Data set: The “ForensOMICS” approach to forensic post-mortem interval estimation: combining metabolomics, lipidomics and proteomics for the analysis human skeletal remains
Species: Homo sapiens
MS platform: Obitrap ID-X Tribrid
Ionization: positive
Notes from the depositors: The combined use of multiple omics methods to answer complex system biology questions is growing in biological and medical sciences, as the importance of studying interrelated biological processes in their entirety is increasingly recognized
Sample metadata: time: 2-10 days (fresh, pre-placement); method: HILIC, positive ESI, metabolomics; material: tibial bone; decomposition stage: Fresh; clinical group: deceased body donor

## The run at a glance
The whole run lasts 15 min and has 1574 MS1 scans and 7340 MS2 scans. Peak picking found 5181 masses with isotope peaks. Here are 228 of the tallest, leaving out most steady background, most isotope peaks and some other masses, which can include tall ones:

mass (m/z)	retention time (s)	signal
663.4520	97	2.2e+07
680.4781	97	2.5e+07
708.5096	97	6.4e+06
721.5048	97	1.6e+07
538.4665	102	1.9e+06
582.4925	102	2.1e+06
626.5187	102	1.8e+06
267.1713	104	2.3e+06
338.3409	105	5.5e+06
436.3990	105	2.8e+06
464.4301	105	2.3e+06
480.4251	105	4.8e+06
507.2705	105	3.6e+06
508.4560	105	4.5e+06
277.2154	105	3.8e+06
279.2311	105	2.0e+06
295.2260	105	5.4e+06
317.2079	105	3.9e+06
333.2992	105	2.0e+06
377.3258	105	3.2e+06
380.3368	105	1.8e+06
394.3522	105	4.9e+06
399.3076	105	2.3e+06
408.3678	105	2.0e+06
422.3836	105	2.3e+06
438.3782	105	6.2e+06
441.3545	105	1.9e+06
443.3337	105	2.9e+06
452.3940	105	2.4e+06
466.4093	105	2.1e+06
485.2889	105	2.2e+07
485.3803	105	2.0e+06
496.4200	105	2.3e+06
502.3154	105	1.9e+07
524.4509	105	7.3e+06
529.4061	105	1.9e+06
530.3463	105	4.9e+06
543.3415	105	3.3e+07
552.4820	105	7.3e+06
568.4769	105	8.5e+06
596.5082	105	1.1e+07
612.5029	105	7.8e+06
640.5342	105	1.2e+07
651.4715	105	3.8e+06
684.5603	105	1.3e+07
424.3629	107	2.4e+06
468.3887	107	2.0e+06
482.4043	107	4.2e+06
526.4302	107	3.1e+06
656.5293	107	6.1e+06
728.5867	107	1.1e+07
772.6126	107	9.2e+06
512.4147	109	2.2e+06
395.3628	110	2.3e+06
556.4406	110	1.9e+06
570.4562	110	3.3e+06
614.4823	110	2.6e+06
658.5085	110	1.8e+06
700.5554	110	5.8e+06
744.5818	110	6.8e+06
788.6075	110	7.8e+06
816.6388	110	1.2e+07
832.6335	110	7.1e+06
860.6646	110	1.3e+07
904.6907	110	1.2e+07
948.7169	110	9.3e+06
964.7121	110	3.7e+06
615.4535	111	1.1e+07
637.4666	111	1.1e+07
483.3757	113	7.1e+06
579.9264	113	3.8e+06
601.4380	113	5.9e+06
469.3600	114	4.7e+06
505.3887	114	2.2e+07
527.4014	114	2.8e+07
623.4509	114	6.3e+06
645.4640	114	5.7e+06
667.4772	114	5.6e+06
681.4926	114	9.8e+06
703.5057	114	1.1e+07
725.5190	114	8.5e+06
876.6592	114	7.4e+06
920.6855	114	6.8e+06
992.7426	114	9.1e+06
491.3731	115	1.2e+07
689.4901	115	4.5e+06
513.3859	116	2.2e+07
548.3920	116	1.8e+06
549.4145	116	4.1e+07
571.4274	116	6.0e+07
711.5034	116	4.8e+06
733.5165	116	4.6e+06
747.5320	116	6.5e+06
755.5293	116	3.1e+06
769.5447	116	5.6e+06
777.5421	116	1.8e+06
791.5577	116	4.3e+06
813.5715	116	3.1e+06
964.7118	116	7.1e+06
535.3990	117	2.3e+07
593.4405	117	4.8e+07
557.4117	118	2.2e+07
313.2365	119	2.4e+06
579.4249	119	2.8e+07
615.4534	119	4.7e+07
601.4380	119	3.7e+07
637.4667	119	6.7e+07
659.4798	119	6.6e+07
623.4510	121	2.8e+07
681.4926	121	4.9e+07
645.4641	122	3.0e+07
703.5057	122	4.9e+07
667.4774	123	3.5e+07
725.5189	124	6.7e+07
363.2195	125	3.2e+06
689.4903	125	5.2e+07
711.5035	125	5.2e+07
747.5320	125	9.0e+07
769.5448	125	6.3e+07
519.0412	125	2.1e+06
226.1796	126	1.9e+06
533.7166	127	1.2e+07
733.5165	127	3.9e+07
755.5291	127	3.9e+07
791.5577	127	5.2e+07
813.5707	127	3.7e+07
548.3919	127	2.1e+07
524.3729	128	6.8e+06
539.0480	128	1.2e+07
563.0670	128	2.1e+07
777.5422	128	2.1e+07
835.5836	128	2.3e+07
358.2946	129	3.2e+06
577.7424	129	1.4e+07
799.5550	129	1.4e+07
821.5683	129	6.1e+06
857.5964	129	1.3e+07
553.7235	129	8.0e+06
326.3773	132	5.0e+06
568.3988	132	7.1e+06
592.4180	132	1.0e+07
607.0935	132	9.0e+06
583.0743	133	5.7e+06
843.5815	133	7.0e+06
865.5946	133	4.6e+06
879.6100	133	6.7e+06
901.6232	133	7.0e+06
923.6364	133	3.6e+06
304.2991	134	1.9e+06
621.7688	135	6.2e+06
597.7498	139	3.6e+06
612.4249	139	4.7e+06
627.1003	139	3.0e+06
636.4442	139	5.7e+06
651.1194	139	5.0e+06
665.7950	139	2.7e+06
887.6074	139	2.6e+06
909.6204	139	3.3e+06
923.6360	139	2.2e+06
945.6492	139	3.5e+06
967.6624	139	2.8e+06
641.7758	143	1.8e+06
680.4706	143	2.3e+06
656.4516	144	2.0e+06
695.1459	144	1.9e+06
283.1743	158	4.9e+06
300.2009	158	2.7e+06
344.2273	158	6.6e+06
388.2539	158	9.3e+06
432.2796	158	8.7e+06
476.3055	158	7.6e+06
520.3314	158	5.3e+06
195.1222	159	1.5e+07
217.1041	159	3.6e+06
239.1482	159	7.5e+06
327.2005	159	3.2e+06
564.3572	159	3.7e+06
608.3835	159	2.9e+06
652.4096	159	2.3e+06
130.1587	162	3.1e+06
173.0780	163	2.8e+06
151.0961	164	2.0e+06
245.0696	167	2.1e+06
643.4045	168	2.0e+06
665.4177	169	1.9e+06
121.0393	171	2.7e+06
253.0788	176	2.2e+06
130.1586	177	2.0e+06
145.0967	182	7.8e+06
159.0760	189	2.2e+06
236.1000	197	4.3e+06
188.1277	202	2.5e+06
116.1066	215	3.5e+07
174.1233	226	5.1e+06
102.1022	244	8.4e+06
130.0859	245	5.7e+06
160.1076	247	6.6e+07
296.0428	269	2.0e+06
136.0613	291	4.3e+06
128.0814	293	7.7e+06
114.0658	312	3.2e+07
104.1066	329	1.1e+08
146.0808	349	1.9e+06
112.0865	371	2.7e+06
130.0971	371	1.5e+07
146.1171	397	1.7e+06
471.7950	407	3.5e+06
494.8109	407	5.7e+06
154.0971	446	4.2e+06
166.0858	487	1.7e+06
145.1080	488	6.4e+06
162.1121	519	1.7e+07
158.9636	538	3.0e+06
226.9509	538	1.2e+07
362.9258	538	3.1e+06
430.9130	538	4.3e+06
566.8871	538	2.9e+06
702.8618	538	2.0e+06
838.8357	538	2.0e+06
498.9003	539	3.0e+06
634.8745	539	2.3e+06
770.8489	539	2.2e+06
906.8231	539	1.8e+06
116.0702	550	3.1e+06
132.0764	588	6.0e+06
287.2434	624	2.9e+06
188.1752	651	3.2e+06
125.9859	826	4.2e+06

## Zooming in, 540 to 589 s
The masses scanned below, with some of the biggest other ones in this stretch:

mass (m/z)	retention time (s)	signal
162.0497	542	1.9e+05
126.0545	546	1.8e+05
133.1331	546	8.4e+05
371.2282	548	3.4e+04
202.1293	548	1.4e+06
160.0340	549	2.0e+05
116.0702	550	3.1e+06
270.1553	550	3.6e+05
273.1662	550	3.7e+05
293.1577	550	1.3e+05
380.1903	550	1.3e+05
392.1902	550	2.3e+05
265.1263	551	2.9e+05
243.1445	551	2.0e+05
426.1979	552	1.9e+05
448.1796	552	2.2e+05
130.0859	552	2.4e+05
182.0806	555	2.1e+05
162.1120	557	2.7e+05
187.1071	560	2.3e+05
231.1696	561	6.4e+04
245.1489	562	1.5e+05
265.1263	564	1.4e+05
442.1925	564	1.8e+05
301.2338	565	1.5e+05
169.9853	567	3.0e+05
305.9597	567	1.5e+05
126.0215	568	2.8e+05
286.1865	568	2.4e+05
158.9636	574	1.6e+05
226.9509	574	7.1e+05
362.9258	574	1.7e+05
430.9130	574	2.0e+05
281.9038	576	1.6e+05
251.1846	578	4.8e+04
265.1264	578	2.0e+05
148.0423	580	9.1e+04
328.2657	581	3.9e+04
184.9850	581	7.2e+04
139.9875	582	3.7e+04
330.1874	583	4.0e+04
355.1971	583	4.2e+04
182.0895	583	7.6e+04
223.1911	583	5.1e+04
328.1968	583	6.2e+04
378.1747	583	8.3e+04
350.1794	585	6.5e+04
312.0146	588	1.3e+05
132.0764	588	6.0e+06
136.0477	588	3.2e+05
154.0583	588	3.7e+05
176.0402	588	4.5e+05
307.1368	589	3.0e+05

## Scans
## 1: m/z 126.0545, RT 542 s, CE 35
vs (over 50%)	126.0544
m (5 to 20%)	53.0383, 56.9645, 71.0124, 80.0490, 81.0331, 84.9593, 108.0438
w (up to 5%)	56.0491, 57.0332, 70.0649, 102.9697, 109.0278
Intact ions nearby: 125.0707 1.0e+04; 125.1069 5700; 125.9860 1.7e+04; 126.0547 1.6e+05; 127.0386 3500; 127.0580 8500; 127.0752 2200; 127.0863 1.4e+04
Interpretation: Likely formula C6H7NO2 ([M+H]+, ion C6H8NO2+). (p = 0.76).
Peak assignments:
53.0383 C4H5+ (loss of C2H3NO2)
56.0491 C3H6N+ (loss of C3H2O2)
57.0332 C3H5O+ (loss of C3H3NO)
70.0649 C4H8N+ (loss of C2O2)
71.0124 C3H3O2+ (loss of C3H5N)
80.0490 C5H6N+ (loss of CH2O2)
81.0331 C5H5O+ (loss of CH3NO)
108.0438 C6H6NO+ (loss of H2O)
109.0278 C6H5O2+ (loss of NH3)
126.0544 precursor
Possible structures for C6H7NO2 [M+H]+ (probability):
2-methyl-4H-1,4-oxazepin-5-one, CC1=CNC(=O)C=CO1 0.05
5-hydroxy-2-methyl-3H-pyridin-4-one, CC1=NC=C(O)C(=O)C1 0.04
5-hydroxy-6-methyl-3H-pyridin-4-one, CC1=C(O)C(=O)CC=N1 0.03
none of these 0.88

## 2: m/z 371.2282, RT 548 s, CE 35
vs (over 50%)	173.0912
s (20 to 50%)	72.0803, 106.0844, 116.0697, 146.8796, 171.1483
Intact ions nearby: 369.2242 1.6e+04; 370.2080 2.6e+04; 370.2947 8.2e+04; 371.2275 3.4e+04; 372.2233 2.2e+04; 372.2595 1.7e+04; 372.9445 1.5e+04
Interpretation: Likely formula C17H30N4O5 ([M+H]+, ion C17H31N4O5+). (p = 0.97). Likely class: Polypeptides.
Peak assignments:
72.0803 C4H10N+
116.0697 C5H10NO2+
171.1483 C9H19N2O+
173.0912 C7H13N2O3+
Possible structures for C17H30N4O5 [M+H]+ (probability):
CC(C)C(N)C(=O)NC(C(=O)NCC(=O)N1CCCC1C(=O)O)C(C)C (in silico) 0.20
none of these 0.80

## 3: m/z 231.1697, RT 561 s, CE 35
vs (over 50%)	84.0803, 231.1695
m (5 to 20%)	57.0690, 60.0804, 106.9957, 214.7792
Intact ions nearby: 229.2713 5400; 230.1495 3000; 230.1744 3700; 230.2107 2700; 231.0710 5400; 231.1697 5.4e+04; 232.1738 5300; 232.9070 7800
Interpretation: Ion formula C11H23N2O3+; adduct and structure open. (p = 0.92). Likely class: Carboxylic acids and derivatives.
Peak assignments:
57.0690 C4H9+
60.0804 C3H10N+
84.0803 C5H10N+
231.1695 precursor

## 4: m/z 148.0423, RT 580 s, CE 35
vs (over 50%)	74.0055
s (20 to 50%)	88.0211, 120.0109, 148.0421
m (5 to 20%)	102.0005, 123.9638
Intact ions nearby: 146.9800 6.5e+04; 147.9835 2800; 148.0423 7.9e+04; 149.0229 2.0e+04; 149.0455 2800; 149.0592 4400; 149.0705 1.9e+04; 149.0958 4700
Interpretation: Ion formula C5H10NO2S+; adduct and structure open. (p = 0.99). Likely class: Carboxylic acids and derivatives.
Peak assignments:
74.0055 C2H4NS+ (loss of C3H6O2)
88.0211 C3H6NS+ (loss of C2H4O2)
102.0005 C3H4NOS+ (loss of C2H6O)
120.0109 C3H6NO2S+ (loss of C2H4)
148.0421 precursor

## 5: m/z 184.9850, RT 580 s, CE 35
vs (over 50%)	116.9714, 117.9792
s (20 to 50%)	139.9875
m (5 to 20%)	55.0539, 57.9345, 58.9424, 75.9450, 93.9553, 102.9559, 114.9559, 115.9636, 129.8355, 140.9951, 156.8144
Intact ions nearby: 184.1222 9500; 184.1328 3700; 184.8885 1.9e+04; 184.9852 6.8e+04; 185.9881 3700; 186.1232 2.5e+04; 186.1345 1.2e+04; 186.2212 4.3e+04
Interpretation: Reads as inorganic or metal-containing ion. (p = 0.80)

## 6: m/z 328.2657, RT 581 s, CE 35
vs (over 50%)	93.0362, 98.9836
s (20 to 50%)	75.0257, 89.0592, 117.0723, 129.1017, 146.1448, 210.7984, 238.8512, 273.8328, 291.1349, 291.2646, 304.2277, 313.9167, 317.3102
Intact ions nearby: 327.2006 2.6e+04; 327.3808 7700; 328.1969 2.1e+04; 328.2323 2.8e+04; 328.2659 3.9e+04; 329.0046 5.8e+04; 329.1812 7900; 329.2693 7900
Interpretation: No formula scored well. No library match. The spectrum may be mixed.

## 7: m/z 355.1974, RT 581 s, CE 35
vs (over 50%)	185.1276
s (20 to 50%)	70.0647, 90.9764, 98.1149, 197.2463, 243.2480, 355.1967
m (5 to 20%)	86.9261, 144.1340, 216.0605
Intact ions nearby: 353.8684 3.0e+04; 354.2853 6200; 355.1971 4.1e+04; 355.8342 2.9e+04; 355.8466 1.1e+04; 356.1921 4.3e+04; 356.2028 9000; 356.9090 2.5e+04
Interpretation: Likely formula C16H26N4O5 ([M+H]+, ion C16H27N4O5+). This scan alone may not settle the call. (p = 0.88).
Peak assignments:
70.0647 C4H8N+
185.1276 C9H17N2O2+
216.0605 C7H10N3O5+
355.1967 precursor
Possible structures for C16H26N4O5 [M+H]+ (probability):
O=C(NCC(=O)N1CCCC1C(=O)N1CCOCC1)C1CC(O)CN1 (in silico) 0.10
none of these 0.90

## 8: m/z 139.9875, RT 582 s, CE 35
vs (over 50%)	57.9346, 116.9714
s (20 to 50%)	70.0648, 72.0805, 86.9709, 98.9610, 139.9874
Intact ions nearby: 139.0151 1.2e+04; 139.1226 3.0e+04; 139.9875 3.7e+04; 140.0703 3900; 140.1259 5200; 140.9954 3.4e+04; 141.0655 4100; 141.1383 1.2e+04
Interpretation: Reads as inorganic or metal-containing ion. (p = 0.80)

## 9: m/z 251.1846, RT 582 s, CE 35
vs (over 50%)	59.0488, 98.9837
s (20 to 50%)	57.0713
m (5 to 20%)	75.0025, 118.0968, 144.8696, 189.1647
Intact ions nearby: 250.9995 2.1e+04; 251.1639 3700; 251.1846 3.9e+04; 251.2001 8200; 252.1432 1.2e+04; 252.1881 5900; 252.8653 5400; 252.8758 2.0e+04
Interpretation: Ion formula C12H27O5+; adduct and structure open. This scan alone may not settle the call. Much of the strong signal is not assigned to this ion.

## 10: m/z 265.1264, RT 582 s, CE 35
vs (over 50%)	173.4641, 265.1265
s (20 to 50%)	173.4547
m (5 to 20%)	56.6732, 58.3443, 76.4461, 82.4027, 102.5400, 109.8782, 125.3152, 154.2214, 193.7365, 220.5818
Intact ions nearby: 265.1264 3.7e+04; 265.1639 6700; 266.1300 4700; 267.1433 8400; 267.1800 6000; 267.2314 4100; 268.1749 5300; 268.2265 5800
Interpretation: Tentative composition C10H18N4NaO3+. This scan alone may not settle the call. Much of the strong signal is not assigned to this ion.

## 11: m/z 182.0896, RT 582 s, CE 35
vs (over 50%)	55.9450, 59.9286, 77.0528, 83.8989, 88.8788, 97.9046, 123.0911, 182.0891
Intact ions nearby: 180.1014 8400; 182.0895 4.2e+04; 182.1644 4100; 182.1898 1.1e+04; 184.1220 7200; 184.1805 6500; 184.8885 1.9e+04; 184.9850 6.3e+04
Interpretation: Tentative composition C6H13N3NaO2+. This ion alone may not settle the call. Much of the strong signal is not assigned to this ion.

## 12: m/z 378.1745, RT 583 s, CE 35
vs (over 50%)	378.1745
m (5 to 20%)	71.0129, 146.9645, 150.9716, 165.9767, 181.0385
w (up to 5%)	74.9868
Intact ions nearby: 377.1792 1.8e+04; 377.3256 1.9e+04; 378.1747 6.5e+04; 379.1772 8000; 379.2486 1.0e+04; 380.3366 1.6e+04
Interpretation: Likely formula C15H25N5O5 ([M+Na]+, ion C15H25N5NaO5+). (p = 0.93). Likely class: Carboxylic acids and derivatives. This ion alone may not settle the call.
Peak assignments:
71.0129 C3H3O2+
378.1745 precursor

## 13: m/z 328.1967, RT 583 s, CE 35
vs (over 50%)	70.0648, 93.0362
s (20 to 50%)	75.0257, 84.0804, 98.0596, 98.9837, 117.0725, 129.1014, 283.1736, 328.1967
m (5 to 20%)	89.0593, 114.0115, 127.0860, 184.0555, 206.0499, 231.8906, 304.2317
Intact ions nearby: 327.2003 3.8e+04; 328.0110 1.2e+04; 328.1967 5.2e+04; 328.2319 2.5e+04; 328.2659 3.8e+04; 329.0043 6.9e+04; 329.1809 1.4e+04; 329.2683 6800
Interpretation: Likely formula C14H25N5O4 ([M+H]+, ion C14H26N5O4+). The spectrum may be mixed.

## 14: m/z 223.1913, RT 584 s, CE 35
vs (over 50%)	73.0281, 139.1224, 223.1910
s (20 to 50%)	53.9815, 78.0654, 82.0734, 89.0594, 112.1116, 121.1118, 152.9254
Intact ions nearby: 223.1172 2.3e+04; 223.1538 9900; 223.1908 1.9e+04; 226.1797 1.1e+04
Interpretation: Ion formula C12H23N4+; adduct and structure open. This scan alone may not settle the call. The spectrum may be mixed.

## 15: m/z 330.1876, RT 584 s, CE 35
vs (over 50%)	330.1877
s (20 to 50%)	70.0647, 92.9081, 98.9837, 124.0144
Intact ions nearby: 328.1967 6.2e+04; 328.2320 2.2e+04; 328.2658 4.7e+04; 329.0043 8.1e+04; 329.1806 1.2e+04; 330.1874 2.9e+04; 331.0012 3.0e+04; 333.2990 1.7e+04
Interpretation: Ion formula C12H24N7O4+; adduct and structure open. This scan alone may not settle the call.

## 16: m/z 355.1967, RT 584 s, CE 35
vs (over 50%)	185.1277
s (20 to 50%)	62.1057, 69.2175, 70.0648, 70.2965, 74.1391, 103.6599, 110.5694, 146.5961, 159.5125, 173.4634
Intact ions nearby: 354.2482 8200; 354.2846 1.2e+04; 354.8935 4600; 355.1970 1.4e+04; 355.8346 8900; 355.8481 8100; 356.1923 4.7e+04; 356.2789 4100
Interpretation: Ion formula C16H27N4O5+; adduct and structure open. This scan alone may not settle the call. Much of the strong signal is not assigned to this ion. The spectrum may be mixed.

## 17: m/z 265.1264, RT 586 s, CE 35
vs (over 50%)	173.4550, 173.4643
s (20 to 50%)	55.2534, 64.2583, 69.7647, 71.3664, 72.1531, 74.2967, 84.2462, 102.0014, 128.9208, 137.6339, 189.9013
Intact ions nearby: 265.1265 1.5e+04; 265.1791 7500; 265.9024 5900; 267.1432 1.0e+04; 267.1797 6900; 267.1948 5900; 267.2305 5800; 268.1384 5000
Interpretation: Tentative composition C10H18N4NaO3+. This scan alone may not settle the call. Much of the strong signal is not assigned to this ion.

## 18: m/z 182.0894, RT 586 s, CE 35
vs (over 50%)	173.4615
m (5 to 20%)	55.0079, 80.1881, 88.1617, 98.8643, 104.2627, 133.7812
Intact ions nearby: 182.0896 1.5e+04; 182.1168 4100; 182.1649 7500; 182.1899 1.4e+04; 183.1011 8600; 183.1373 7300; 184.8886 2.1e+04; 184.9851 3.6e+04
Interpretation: Tentative composition C6H13N3NaO2+. This ion alone may not settle the call. Much of the strong signal is not assigned to this ion. The spectrum may be mixed.

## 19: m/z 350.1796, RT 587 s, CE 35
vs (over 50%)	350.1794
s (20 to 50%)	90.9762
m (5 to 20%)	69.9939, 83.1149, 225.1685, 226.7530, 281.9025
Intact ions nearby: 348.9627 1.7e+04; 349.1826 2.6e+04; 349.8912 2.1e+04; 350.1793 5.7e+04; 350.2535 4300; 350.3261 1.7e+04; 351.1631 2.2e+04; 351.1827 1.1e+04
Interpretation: Tentative composition C14H25N5NaO4+. This ion alone may not settle the call.

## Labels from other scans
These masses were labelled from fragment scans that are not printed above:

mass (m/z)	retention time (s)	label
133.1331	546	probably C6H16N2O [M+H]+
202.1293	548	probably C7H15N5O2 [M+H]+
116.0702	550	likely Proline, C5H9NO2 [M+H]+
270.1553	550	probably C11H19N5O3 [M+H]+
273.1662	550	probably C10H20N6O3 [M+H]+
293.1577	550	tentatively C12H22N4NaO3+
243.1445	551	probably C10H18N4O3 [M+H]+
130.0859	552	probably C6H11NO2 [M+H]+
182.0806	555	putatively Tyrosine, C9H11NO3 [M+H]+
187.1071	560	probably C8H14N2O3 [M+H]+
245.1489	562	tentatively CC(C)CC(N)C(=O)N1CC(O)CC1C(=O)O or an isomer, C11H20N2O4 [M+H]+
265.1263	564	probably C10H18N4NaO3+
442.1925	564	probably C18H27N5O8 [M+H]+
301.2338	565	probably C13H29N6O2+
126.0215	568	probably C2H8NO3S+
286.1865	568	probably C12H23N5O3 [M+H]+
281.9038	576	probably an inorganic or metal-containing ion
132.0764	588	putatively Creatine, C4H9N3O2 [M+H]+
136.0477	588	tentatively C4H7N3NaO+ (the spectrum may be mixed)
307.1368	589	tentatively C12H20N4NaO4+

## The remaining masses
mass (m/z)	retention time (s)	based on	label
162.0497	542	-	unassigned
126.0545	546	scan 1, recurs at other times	probably C6H7NO2 [M+H]+ (perhaps background, or a peak's tail)
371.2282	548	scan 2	probably C17H30N4O5 [M+H]+
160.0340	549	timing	probably [M+2Na-H]+ of the molecule that gives 116.0702 (likely Proline)
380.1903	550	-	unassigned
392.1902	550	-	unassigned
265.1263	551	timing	probably [M+Na]+ of the molecule that gives 243.1445 (C10H18N4O3)
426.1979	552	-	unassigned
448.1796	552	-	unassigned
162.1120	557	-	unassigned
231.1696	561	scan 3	C11H23N2O3+
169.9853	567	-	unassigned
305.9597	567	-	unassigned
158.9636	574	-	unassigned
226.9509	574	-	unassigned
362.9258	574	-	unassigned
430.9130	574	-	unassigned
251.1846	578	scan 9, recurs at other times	probably C12H27O5+ (the spectrum may be mixed) (perhaps background, or a peak's tail)
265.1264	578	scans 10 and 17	tentatively C10H18N4NaO3+ (the spectrum may be mixed)
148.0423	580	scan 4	C5H10NO2S+
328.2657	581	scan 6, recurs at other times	unassigned (perhaps background, or a peak's tail)
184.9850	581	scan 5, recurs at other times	probably an inorganic or metal-containing ion (perhaps background, or a peak's tail)
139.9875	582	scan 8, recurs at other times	probably an inorganic or metal-containing ion (perhaps background, or a peak's tail)
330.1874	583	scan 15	probably C12H24N7O4+
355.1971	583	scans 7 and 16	probably C16H26N4O5 [M+H]+
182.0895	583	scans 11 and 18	tentatively C6H13N3NaO2+ (the spectrum may be mixed)
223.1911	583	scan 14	probably C12H23N4+ (the spectrum may be mixed)
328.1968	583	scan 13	probably C14H25N5O4 [M+H]+ (the spectrum may be mixed)
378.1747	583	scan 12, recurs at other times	probably C15H25N5O5 [M+Na]+ (perhaps background, or a peak's tail)
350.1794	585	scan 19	tentatively C14H25N5NaO4+
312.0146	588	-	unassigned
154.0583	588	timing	probably [M+Na]+ of the molecule that gives 132.0764 (putatively Creatine)
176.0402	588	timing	probably [M+2Na-H]+ of the molecule that gives 132.0764 (putatively Creatine)

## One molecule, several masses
- At 550 s, 2 masses probably come from one molecule, likely Proline (C5H9NO2): 116.0702 [M+H]+ and 160.0340 [M+2Na-H]+.
- At 551 s, 2 masses probably come from one molecule, C10H18N4O3: 243.1445 [M+H]+ and 265.1263 [M+Na]+.
- At 588 s, 3 masses probably come from one molecule, putatively Creatine (C4H9N3O2): 132.0764 [M+H]+, 154.0583 [M+Na]+ and 176.0402 [M+2Na-H]+.